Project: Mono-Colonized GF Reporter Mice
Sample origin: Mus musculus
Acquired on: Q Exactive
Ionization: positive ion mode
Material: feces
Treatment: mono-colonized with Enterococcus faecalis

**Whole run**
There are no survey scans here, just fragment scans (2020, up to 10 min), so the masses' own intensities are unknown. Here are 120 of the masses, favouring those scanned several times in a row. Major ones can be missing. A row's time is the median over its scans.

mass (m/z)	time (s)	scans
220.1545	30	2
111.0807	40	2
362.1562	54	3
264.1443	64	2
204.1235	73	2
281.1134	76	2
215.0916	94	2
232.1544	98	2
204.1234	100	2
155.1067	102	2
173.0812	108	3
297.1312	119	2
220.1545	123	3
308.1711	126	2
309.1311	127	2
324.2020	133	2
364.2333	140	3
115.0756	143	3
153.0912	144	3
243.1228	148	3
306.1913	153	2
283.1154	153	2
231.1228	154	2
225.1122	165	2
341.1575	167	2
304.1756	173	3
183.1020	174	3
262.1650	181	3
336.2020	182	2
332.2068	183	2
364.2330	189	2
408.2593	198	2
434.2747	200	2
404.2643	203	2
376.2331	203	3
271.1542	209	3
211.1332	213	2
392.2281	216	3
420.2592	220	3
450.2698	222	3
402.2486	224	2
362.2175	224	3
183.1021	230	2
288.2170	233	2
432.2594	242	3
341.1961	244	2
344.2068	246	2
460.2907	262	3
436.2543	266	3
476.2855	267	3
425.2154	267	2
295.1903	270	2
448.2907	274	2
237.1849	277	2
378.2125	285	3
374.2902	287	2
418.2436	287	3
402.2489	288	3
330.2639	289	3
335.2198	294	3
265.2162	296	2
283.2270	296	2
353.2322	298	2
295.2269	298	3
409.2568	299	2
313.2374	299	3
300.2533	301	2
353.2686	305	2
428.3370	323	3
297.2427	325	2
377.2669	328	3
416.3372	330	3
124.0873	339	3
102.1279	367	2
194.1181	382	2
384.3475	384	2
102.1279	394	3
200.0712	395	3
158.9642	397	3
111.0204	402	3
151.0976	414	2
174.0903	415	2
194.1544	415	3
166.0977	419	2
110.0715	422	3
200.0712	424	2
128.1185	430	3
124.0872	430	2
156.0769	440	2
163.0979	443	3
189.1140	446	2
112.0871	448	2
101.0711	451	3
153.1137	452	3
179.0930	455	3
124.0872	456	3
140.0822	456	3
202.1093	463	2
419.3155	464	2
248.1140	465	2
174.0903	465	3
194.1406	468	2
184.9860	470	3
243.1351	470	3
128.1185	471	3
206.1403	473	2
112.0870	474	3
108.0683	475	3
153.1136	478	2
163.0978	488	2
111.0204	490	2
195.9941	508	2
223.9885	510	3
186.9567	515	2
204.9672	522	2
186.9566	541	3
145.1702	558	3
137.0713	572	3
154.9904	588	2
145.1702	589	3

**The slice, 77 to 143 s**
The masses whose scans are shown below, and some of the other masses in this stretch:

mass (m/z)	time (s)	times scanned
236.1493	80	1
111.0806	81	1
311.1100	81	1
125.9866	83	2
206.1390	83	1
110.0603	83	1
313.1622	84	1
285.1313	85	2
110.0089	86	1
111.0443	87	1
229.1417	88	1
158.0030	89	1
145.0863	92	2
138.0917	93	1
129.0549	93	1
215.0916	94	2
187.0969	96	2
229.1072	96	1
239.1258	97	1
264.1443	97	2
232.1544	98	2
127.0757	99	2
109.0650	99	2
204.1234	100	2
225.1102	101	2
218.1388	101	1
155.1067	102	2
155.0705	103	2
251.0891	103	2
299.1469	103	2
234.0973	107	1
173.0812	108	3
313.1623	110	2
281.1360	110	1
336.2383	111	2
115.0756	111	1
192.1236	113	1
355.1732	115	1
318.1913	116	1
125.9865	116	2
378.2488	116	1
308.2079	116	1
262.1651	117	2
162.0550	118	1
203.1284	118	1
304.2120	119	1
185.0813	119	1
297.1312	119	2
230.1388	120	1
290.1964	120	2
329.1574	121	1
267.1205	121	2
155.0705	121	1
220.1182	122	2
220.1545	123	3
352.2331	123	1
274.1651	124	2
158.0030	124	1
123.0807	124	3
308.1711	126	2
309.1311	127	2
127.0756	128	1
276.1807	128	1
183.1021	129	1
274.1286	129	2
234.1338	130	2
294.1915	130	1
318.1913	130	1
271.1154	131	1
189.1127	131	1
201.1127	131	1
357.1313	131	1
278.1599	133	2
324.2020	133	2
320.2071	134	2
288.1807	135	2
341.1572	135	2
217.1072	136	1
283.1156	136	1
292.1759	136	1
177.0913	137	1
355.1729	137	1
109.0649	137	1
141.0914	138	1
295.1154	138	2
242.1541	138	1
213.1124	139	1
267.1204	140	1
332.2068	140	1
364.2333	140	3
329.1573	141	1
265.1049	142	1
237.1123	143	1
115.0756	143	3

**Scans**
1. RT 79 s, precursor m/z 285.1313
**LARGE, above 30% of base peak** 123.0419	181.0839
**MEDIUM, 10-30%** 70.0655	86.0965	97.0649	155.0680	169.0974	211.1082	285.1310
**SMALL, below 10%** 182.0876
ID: Fragments with one fitting formula: 169.0974 C8H13N2O2+, 97.0649 C6H9O+, 86.0965 C5H12N+, 70.0655 C4H8N+. Commonly read as 86.0965 (leucine or isoleucine immonium), 70.0655 (proline immonium), though other structures fit.

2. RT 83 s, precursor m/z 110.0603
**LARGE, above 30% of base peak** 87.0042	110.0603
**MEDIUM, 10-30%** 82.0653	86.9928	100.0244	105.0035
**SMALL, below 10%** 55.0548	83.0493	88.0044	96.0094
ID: Tentative composition C6H8NO+. This scan alone may not settle the call.

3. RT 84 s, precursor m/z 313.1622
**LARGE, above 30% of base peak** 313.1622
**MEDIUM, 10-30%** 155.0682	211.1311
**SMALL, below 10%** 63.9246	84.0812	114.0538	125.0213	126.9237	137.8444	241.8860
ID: Fragments with one fitting formula: 84.0812 C5H10N+. Commonly read as 84.0812 (lysine or pipecolate immonium), though other structures fit.

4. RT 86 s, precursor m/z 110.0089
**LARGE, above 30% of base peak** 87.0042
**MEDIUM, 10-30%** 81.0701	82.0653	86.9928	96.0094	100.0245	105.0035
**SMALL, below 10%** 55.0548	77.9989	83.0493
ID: Likely magnesium adduct ion: MgC3H4NO2+. Confidence 0.79.

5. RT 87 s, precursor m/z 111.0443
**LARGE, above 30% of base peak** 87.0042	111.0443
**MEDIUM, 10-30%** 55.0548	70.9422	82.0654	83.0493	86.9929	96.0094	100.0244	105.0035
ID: Ion C6H7O2+, likely [M+H]+ of C6H6O2; structure open.

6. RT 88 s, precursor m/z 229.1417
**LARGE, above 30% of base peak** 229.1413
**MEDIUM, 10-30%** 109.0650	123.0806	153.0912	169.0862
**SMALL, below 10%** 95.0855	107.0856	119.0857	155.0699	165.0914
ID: Fragments with one fitting formula: 107.0856 C8H11+, 95.0855 C7H11+.

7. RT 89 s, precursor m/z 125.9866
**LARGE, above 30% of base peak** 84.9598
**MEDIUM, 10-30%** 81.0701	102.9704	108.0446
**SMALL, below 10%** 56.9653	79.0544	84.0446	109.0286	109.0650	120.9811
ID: Likely calcium adduct ion: CaC3H4NO2+. Confidence 0.65.

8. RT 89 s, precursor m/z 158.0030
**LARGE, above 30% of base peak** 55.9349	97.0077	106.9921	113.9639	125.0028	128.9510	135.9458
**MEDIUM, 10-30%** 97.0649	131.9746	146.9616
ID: Likely iron adduct ion: FeC5H10O2+. Confidence 0.97.

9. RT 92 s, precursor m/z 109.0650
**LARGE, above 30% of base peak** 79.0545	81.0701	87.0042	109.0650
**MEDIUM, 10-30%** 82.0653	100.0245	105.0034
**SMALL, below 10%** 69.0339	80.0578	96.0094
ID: The ion is C7H9O+. Another ion of the same compound would help confirm this.

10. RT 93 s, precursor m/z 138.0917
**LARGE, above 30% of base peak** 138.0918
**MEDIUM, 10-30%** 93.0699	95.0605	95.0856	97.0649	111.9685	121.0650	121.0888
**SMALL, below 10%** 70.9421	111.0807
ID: Tentative composition C8H12NO+. This spectrum alone may not be enough to confirm it. Confidence 0.77.
Annotated peaks: 138.0918 = C8H12NO+ precursor; 121.0650 = C8H9O+ loss of NH3; 111.0807 = C7H11O+ loss of HCN; 97.0649 = C6H9O+ loss of C2H3N; 95.0856 = C7H11+ loss of HNCO; 93.0699 = C7H9+ loss of CH3NO

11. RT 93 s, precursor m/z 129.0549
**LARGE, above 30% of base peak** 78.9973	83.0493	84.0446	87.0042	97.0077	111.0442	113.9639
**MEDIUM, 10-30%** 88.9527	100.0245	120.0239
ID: Precursor loses H2O to 111.0442, CH2O2 to 83.0493. Fragments with one fitting formula: 111.0442 C6H7O2+, 84.0446 C4H6NO+, 83.0493 C5H7O+. Commonly read as 84.0446 (glutamate or glutamine fragment), though other structures fit.

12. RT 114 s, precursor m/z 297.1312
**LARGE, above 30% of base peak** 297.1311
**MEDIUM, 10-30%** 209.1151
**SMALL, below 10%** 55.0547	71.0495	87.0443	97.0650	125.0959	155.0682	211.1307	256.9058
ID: Tentative composition C13H22NaO6+. This scan alone may not settle the call. Confidence 0.76.
Annotated peaks: 297.1311 = C13H22NaO6+ precursor; 211.1307 = C10H20NaO3+ loss of C3H2O3; 209.1151 = C10H18NaO3+ loss of C3H4O3; 155.0682 = C6H12NaO3+; 125.0959 = C8H13O+; 97.0650 = C6H9O+; 87.0443 = C4H7O2+; 71.0495 = C4H7O+; 55.0547 = C4H7+

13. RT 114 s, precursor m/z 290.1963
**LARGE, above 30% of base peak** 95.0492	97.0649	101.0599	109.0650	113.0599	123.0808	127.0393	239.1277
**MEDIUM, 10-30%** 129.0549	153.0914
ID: Ion C14H28NO5+, likely [M+NH4]+ of C14H24O5; structure open. Confidence 0.83.
Annotated peaks: 153.0914 = C9H13O2+; 129.0549 = C6H9O3+; 127.0393 = C6H7O3+; 113.0599 = C6H9O2+; 109.0650 = C7H9O+; 101.0599 = C5H9O2+; 97.0649 = C6H9O+; 95.0492 = C6H7O+

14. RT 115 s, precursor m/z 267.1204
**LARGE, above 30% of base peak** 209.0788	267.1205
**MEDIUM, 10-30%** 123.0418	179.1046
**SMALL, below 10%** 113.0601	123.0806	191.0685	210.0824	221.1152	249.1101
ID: Ion C12H20NaO5+, likely [M+Na]+ of C12H20O5; structure open. Confidence 0.72.
Annotated peaks: 267.1205 = C12H20NaO5+ precursor; 249.1101 = C12H18NaO4+ loss of H2O; 221.1152 = C11H18NaO3+ loss of CH2O2; 209.0788 = C9H14NaO4+ loss of C3H6O; 191.0685 = C9H12NaO3+ loss of C3H8O2; 179.1046 = C9H16NaO2+ loss of C3H4O3; 123.0418 = C5H8NaO2+; 113.0601 = C6H9O2+

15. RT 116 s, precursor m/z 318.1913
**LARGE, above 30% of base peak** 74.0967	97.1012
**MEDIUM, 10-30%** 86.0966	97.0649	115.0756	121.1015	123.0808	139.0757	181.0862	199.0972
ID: Tentative composition C15H28NO6+. Confidence 0.79.
Annotated peaks: 199.0972 = C10H15O4+; 139.0757 = C8H11O2+; 115.0756 = C6H11O2+; 97.1012 = C7H13+; 97.0649 = C6H9O+; 86.0966 = C5H12N+; 74.0967 = C4H12N+

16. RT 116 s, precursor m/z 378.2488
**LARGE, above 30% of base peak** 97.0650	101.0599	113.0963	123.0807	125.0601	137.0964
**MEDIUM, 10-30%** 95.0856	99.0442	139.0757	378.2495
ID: Ion C18H36NO7+, likely [M+NH4]+ of C18H32O7; structure open. Confidence 0.83.
Candidates for C18H32O7 [M+NH4]+, with the chance of each: 0.05 CC1(C)OCC(C2OC(C)(C)OC2CC2OOC(C)(C)C(C)(C)O2)O1; 0.05 CC1(C)OCC(C2OC(C)(C)OC2C2OC(C)(C)OC2CCCO)O1; 0.90 none of these
Annotated peaks: 378.2495 = C18H36NO7+ precursor; 139.0757 = C8H11O2+; 125.0601 = C7H9O2+; 113.0963 = C7H13O+; 101.0599 = C5H9O2+; 99.0442 = C5H7O2+; 97.0650 = C6H9O+; 95.0856 = C7H11+

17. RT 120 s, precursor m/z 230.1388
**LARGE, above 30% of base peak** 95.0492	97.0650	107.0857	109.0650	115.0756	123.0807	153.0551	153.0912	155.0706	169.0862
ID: Ion C11H20NO4+, likely [M+NH4]+ of C11H16O4; structure open. Confidence 0.70.
Annotated peaks: 169.0862 = C9H13O3+ loss of C2H7NO; 155.0706 = C8H11O3+ loss of C3H9NO; 153.0912 = C9H13O2+ loss of C2H7NO2; 153.0551 = C8H9O3+; 115.0756 = C6H11O2+; 109.0650 = C7H9O+; 107.0857 = C8H11+; 97.0650 = C6H9O+; 95.0492 = C6H7O+

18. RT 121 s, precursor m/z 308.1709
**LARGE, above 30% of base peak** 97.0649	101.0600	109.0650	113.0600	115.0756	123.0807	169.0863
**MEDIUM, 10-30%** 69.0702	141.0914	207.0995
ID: Tentative composition C13H26NO7+. Confidence 0.75.
Annotated peaks: 169.0863 = C9H13O3+; 141.0914 = C8H13O2+; 115.0756 = C6H11O2+; 113.0600 = C6H9O2+; 109.0650 = C7H9O+; 101.0600 = C5H9O2+; 97.0649 = C6H9O+; 69.0702 = C5H9+

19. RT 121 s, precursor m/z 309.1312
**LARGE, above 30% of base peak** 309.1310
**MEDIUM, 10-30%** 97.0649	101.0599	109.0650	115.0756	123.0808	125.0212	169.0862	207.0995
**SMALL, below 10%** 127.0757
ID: Fragments with one fitting formula: 127.0757 C7H11O2+, 115.0756 C6H11O2+, 109.0650 C7H9O+, 101.0599 C5H9O2+, 97.0649 C6H9O+.

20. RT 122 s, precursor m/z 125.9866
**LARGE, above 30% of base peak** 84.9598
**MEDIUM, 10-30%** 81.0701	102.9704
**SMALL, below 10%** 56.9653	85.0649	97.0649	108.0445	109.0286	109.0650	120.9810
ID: Likely calcium adduct ion: CaC3H4NO2+. Confidence 0.65.

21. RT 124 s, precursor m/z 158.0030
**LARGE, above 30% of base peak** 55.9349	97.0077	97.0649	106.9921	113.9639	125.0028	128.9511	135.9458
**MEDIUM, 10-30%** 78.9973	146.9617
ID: Likely iron adduct ion: FeC5H10O2+. Confidence 0.97.

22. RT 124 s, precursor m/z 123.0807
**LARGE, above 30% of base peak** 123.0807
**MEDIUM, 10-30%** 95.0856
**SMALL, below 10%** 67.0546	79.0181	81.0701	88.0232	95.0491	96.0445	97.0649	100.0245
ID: Ion C8H11O+, likely [M+H]+ of C8H10O; structure open. Confidence 0.84.
Annotated peaks: 97.0649 = C6H9O+ loss of C2H2; 95.0856 = C7H11+ loss of CO; 95.0491 = C6H7O+ loss of C2H4; 81.0701 = C6H9+ loss of C2H2O; 79.0181 = C5H3O+ loss of C3H8; 67.0546 = C5H7+ loss of C3H4O

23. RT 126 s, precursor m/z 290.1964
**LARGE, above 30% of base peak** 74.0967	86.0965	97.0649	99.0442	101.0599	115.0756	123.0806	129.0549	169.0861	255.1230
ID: Tentative composition C14H28NO5+. Confidence 0.80.
Annotated peaks: 129.0549 = C6H9O3+; 115.0756 = C6H11O2+; 101.0599 = C5H9O2+; 99.0442 = C5H7O2+; 97.0649 = C6H9O+

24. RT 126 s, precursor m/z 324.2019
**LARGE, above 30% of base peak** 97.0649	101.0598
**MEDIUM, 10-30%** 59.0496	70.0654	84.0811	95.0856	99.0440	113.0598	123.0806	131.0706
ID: Ion C14H30NO7+, likely [M+NH4]+ of C14H26O7; structure open. Confidence 0.88.
Annotated peaks: 131.0706 = C6H11O3+; 113.0598 = C6H9O2+; 101.0598 = C5H9O2+; 99.0440 = C5H7O2+; 97.0649 = C6H9O+; 95.0856 = C7H11+; 59.0496 = C3H7O+

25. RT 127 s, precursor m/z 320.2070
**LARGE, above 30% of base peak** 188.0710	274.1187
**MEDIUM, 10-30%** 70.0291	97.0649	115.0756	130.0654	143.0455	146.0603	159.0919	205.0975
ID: Fragments with one fitting formula: 159.0919 C10H11N2+, 115.0756 C6H11O2+, 97.0649 C6H9O+, 70.0291 C3H4NO+. Commonly read as 159.0919 (tryptophan immonium), though other structures fit.

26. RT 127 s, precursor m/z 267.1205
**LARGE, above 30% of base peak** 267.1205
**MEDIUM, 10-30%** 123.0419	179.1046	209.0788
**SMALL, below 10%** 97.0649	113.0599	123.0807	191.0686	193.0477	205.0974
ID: Ion C12H20NaO5+, likely [M+Na]+ of C12H20O5; structure open. Confidence 0.86.
Annotated peaks: 267.1205 = C12H20NaO5+ precursor; 209.0788 = C9H14NaO4+ loss of C3H6O; 193.0477 = C8H10NaO4+ loss of C4H10O; 191.0686 = C9H12NaO3+ loss of C3H8O2; 179.1046 = C9H16NaO2+ loss of C3H4O3; 123.0419 = C5H8NaO2+; 113.0599 = C6H9O2+; 97.0649 = C6H9O+

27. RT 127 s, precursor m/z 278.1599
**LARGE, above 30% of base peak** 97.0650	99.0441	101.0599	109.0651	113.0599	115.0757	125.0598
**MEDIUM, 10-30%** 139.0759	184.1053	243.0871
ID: Ion C12H24NO6+, likely [M+NH4]+ of C12H20O6; structure open. Confidence 0.83.
Annotated peaks: 139.0759 = C8H11O2+; 125.0598 = C7H9O2+; 115.0757 = C6H11O2+; 113.0599 = C6H9O2+; 109.0651 = C7H9O+; 101.0599 = C5H9O2+; 99.0441 = C5H7O2+; 97.0650 = C6H9O+

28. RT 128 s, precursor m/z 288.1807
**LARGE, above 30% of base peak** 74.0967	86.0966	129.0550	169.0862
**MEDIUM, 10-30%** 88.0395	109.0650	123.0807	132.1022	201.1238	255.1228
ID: Ion C14H26NO5+, likely [M+H]+ of C14H25NO5; structure open. Confidence 0.84. Likely class: Carboxylic acids and derivatives.
Annotated peaks: 169.0862 = C9H13O3+; 132.1022 = C6H14NO2+; 129.0550 = C6H9O3+; 109.0650 = C7H9O+; 88.0395 = C3H6NO2+; 86.0966 = C5H12N+; 74.0967 = C4H12N+

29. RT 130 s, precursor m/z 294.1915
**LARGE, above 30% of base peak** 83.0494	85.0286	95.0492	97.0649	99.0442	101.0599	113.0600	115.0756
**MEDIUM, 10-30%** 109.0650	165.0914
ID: Tentative composition C13H28NO6+. Confidence 0.59.
Annotated peaks: 165.0914 = C10H13O2+; 115.0756 = C6H11O2+; 113.0600 = C6H9O2+; 109.0650 = C7H9O+; 101.0599 = C5H9O2+; 99.0442 = C5H7O2+; 97.0649 = C6H9O+; 95.0492 = C6H7O+; 85.0286 = C4H5O2+; 83.0494 = C5H7O+

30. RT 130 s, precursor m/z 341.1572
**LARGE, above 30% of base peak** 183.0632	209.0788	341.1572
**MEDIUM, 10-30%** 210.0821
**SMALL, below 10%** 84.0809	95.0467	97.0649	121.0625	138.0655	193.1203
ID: Ion C15H26NaO7+, likely [M+Na]+ of C15H26O7; structure open. Confidence 0.79.
Annotated peaks: 341.1572 = C15H26NaO7+ precursor; 209.0788 = C9H14NaO4+; 193.1203 = C10H18NaO2+; 183.0632 = C7H12NaO4+; 121.0625 = C6H10NaO+; 97.0649 = C6H9O+

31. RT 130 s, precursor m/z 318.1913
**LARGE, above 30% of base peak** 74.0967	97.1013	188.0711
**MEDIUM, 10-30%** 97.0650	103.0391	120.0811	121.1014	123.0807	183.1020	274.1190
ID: Tentative composition C15H28NO6+. This scan alone may not settle the call. Confidence 0.76.
Annotated peaks: 183.1020 = C10H15O3+; 120.0811 = C8H10N+; 103.0391 = C4H7O3+; 97.1013 = C7H13+; 97.0650 = C6H9O+; 74.0967 = C4H12N+

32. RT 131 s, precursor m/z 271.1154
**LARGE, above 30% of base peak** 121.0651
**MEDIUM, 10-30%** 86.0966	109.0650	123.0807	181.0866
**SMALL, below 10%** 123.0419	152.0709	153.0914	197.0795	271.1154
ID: Fragments with one fitting formula: 152.0709 C8H10NO2+, 121.0651 C8H9O+, 109.0650 C7H9O+, 86.0966 C5H12N+.

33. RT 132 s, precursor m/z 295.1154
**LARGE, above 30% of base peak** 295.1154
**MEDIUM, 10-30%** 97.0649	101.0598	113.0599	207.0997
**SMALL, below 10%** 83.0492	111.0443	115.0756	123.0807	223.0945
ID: Fragments with one fitting formula: 115.0756 C6H11O2+, 113.0599 C6H9O2+, 111.0443 C6H7O2+, 101.0598 C5H9O2+, 97.0649 C6H9O+, 83.0492 C5H7O+.

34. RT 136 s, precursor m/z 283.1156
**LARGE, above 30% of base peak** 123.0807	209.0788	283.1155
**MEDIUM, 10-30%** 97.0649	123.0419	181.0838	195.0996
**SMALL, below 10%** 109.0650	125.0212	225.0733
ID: Comes out with scan 27, and the two masses fit one molecule, C12H20O6, as [M+NH4]+ there and [M+Na]+ here. From this scan alone: Fragments with one fitting formula: 109.0650 C7H9O+, 97.0649 C6H9O+.

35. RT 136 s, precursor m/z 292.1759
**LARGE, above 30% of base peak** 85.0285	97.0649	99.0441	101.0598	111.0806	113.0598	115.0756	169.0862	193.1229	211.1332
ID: Tentative composition C13H26NO6+. Confidence 0.58.
Annotated peaks: 211.1332 = C12H19O3+; 193.1229 = C12H17O2+; 115.0756 = C6H11O2+; 113.0598 = C6H9O2+; 111.0806 = C7H11O+; 101.0598 = C5H9O2+; 99.0441 = C5H7O2+; 97.0649 = C6H9O+; 85.0285 = C4H5O2+

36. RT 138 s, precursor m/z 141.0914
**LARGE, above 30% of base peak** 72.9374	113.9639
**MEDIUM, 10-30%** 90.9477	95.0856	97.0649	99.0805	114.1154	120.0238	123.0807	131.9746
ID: The ion is C8H13O2+. This scan alone may not settle the call. Much of the strong signal is not assigned to this ion.

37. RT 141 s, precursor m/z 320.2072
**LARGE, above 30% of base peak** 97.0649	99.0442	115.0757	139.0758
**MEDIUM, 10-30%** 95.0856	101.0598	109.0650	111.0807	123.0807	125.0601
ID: Tentative composition C15H30NO6+. Another ion of the same compound would help confirm this. Confidence 0.53.
Annotated peaks: 139.0758 = C8H11O2+; 125.0601 = C7H9O2+; 115.0757 = C6H11O2+; 111.0807 = C7H11O+; 109.0650 = C7H9O+; 101.0598 = C5H9O2+; 99.0442 = C5H7O2+; 97.0649 = C6H9O+; 95.0856 = C7H11+

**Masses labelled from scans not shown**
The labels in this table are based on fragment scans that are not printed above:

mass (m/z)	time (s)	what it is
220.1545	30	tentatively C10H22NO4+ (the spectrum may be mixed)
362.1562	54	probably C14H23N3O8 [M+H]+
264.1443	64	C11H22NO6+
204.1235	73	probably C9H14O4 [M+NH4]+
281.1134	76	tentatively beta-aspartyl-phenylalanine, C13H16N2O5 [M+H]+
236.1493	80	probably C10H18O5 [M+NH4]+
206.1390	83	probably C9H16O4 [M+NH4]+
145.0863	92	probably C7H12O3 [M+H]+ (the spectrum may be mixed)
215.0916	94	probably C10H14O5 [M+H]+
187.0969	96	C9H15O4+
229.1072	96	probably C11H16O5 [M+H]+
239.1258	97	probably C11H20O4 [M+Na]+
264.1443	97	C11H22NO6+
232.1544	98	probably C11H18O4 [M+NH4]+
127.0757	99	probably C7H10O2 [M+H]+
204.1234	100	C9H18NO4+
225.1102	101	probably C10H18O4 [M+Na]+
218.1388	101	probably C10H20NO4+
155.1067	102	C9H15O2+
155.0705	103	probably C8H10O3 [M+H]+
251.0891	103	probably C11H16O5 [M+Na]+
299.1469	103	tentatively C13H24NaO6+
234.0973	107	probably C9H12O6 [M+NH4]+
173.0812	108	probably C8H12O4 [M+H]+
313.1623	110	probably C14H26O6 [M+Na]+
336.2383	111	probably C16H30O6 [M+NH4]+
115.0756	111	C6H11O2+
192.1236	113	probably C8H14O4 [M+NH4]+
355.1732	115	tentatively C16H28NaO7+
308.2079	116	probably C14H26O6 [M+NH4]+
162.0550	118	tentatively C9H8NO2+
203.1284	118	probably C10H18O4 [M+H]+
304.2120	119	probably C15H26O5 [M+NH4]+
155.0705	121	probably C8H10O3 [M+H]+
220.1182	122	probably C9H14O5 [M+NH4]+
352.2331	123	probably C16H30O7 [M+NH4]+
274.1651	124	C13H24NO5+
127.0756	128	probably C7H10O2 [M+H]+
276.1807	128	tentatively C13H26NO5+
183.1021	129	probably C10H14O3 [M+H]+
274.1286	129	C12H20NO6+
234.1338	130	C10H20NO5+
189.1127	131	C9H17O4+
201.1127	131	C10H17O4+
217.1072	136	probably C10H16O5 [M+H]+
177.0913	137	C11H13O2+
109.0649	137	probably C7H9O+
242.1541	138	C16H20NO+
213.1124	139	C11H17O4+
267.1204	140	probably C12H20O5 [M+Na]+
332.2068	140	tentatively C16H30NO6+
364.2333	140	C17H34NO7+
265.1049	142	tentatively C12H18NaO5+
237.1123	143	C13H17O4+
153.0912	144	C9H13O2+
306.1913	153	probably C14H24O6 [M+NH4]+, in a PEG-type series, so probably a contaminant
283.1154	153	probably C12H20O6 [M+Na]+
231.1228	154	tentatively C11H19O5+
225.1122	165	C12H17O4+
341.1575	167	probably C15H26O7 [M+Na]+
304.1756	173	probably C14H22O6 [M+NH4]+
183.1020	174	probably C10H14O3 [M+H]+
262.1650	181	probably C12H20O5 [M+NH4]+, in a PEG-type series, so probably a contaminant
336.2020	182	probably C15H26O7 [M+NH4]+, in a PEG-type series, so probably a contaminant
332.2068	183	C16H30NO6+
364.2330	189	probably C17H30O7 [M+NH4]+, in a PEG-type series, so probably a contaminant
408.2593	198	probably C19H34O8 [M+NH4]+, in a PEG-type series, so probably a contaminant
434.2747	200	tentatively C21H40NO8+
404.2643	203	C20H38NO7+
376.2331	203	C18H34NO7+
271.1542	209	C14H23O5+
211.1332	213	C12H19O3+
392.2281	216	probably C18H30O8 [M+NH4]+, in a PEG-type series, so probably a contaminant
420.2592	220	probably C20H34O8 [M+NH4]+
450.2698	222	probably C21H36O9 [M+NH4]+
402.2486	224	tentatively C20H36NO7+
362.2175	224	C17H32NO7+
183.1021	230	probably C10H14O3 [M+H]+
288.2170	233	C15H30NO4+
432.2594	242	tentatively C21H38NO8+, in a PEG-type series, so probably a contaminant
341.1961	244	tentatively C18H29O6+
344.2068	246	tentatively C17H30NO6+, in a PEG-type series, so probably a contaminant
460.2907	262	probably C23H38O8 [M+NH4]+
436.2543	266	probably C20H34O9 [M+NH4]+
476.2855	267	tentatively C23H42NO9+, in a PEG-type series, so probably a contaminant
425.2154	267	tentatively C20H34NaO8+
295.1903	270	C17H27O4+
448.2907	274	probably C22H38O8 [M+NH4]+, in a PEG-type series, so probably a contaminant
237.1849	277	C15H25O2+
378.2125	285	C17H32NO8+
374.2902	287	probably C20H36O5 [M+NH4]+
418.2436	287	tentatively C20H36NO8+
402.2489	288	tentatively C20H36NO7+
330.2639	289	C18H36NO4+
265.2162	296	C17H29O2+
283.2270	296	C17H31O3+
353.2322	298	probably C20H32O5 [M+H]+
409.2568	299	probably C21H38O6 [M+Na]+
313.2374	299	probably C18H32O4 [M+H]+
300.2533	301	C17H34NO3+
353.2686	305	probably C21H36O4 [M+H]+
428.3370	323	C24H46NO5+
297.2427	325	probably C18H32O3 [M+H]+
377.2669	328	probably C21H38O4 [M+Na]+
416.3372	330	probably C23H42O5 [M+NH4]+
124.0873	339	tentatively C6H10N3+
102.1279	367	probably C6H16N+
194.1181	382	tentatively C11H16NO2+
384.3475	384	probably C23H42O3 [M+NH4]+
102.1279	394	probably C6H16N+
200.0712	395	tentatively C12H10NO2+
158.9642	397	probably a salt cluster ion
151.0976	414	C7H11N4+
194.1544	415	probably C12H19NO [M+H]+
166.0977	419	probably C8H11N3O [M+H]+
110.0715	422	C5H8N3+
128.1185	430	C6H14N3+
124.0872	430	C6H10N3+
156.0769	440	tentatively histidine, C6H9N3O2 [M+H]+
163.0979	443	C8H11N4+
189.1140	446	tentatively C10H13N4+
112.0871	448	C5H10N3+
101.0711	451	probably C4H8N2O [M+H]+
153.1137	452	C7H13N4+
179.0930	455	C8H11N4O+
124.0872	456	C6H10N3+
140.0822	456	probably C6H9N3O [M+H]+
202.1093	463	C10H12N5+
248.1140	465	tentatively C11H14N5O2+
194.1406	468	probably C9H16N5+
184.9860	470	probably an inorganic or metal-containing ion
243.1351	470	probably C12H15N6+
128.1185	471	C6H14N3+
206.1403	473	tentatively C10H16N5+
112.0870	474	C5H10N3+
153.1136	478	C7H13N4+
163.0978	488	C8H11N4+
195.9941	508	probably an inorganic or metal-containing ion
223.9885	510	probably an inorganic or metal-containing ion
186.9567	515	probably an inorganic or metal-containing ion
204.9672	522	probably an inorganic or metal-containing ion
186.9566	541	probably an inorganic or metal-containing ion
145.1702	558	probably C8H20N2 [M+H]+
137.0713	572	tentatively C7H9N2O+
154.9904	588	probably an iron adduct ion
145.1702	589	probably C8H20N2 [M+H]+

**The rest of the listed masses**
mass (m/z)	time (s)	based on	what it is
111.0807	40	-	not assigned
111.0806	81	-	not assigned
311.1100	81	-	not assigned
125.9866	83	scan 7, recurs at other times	probably a calcium adduct ion (perhaps background, or a peak's tail)
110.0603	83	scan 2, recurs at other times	tentatively C6H8NO+ (perhaps background, or a peak's tail)
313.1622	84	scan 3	not assigned
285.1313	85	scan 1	not assigned
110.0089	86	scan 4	probably a magnesium adduct ion
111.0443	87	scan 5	probably C6H6O2 [M+H]+
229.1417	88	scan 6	not assigned
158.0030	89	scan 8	probably an iron adduct ion
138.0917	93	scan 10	tentatively C8H12NO+
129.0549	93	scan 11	not assigned
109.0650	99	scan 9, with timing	probably [M+H-H2O]+ of the molecule that gives 127.0757 (C7H10O2)
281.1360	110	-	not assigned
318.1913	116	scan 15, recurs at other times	tentatively C15H28NO6+ (perhaps background, or a peak's tail)
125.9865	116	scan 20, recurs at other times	probably a calcium adduct ion (perhaps background, or a peak's tail)
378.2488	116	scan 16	probably C18H32O7 [M+NH4]+
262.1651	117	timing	probably [M+NH4]+ of the molecule that gives 267.1205 (C12H20O5)
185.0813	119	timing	probably [M+H-H2O]+ of the molecule that gives 220.1182 (C9H14O5)
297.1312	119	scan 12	tentatively C13H22NaO6+
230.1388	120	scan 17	probably C11H16O4 [M+NH4]+
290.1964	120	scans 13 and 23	probably C14H24O5 [M+NH4]+
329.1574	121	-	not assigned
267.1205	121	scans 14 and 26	probably C12H20O5 [M+Na]+
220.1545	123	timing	probably [M+NH4]+ of the molecule that gives 203.1284 (C10H18O4)
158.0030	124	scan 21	probably an iron adduct ion
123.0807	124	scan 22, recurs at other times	probably C8H10O [M+H]+ (perhaps background, or a peak's tail)
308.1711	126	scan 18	tentatively C13H26NO7+
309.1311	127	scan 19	not assigned
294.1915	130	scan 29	tentatively C13H28NO6+
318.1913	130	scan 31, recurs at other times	tentatively C15H28NO6+ (perhaps background, or a peak's tail)
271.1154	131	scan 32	not assigned
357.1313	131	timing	probably [M+K]+ of the molecule that gives 341.1572 (C15H26O7)
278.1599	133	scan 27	probably C12H20O6 [M+NH4]+
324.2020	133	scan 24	probably C14H26O7 [M+NH4]+
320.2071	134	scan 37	tentatively C15H30NO6+
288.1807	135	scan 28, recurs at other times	probably C14H25NO5 [M+H]+ (perhaps background, or a peak's tail)
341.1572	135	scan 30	probably C15H26O7 [M+Na]+
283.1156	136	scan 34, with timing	probably [M+Na]+ of the molecule that gives 278.1599 (C12H20O6)
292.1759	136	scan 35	tentatively C13H26NO6+, in a PEG-type series, so probably a contaminant
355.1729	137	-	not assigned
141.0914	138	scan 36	probably C8H13O2+ (the spectrum may be mixed)
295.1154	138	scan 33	not assigned
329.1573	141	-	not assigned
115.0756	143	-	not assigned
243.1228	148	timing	probably [M+H-H2O]+ of the molecule that gives 283.1154 (C12H20O6)
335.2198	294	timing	probably [M+Na]+ of the molecule that gives 313.2374 (C18H32O4)
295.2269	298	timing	probably [M+H-H2O]+ of the molecule that gives 313.2374 (C18H32O4)
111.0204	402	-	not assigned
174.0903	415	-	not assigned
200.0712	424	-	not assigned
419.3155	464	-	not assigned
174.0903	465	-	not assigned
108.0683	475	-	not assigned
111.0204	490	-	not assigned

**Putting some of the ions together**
- At 99 s, 2 masses probably come from one molecule, C7H10O2: 127.0757 [M+H]+ and 109.0650 [M+H-H2O]+.
- At 118 s, 2 masses probably come from one molecule, C10H18O4: 203.1284 [M+H]+ and 220.1545 [M+NH4]+.
- At 121 s, 2 masses probably come from one molecule, C12H20O5: 267.1205 [M+Na]+ and 262.1651 [M+NH4]+.
- At 122 s, 2 masses probably come from one molecule, C9H14O5: 220.1182 [M+NH4]+ and 185.0813 [M+H-H2O]+.
- At 133 s, 2 masses probably come from one molecule, C12H20O6: 278.1599 [M+NH4]+ and 283.1156 [M+Na]+.
- At 135 s, 2 masses probably come from one molecule, C15H26O7: 341.1572 [M+Na]+ and 357.1313 [M+K]+.
- At 153 s, 2 masses probably come from one molecule, C12H20O6: 283.1154 [M+Na]+ and 243.1228 [M+H-H2O]+.
- At 299 s, 3 masses probably come from one molecule, C18H32O4: 313.2374 [M+H]+, 335.2198 [M+Na]+ and 295.2269 [M+H-H2O]+.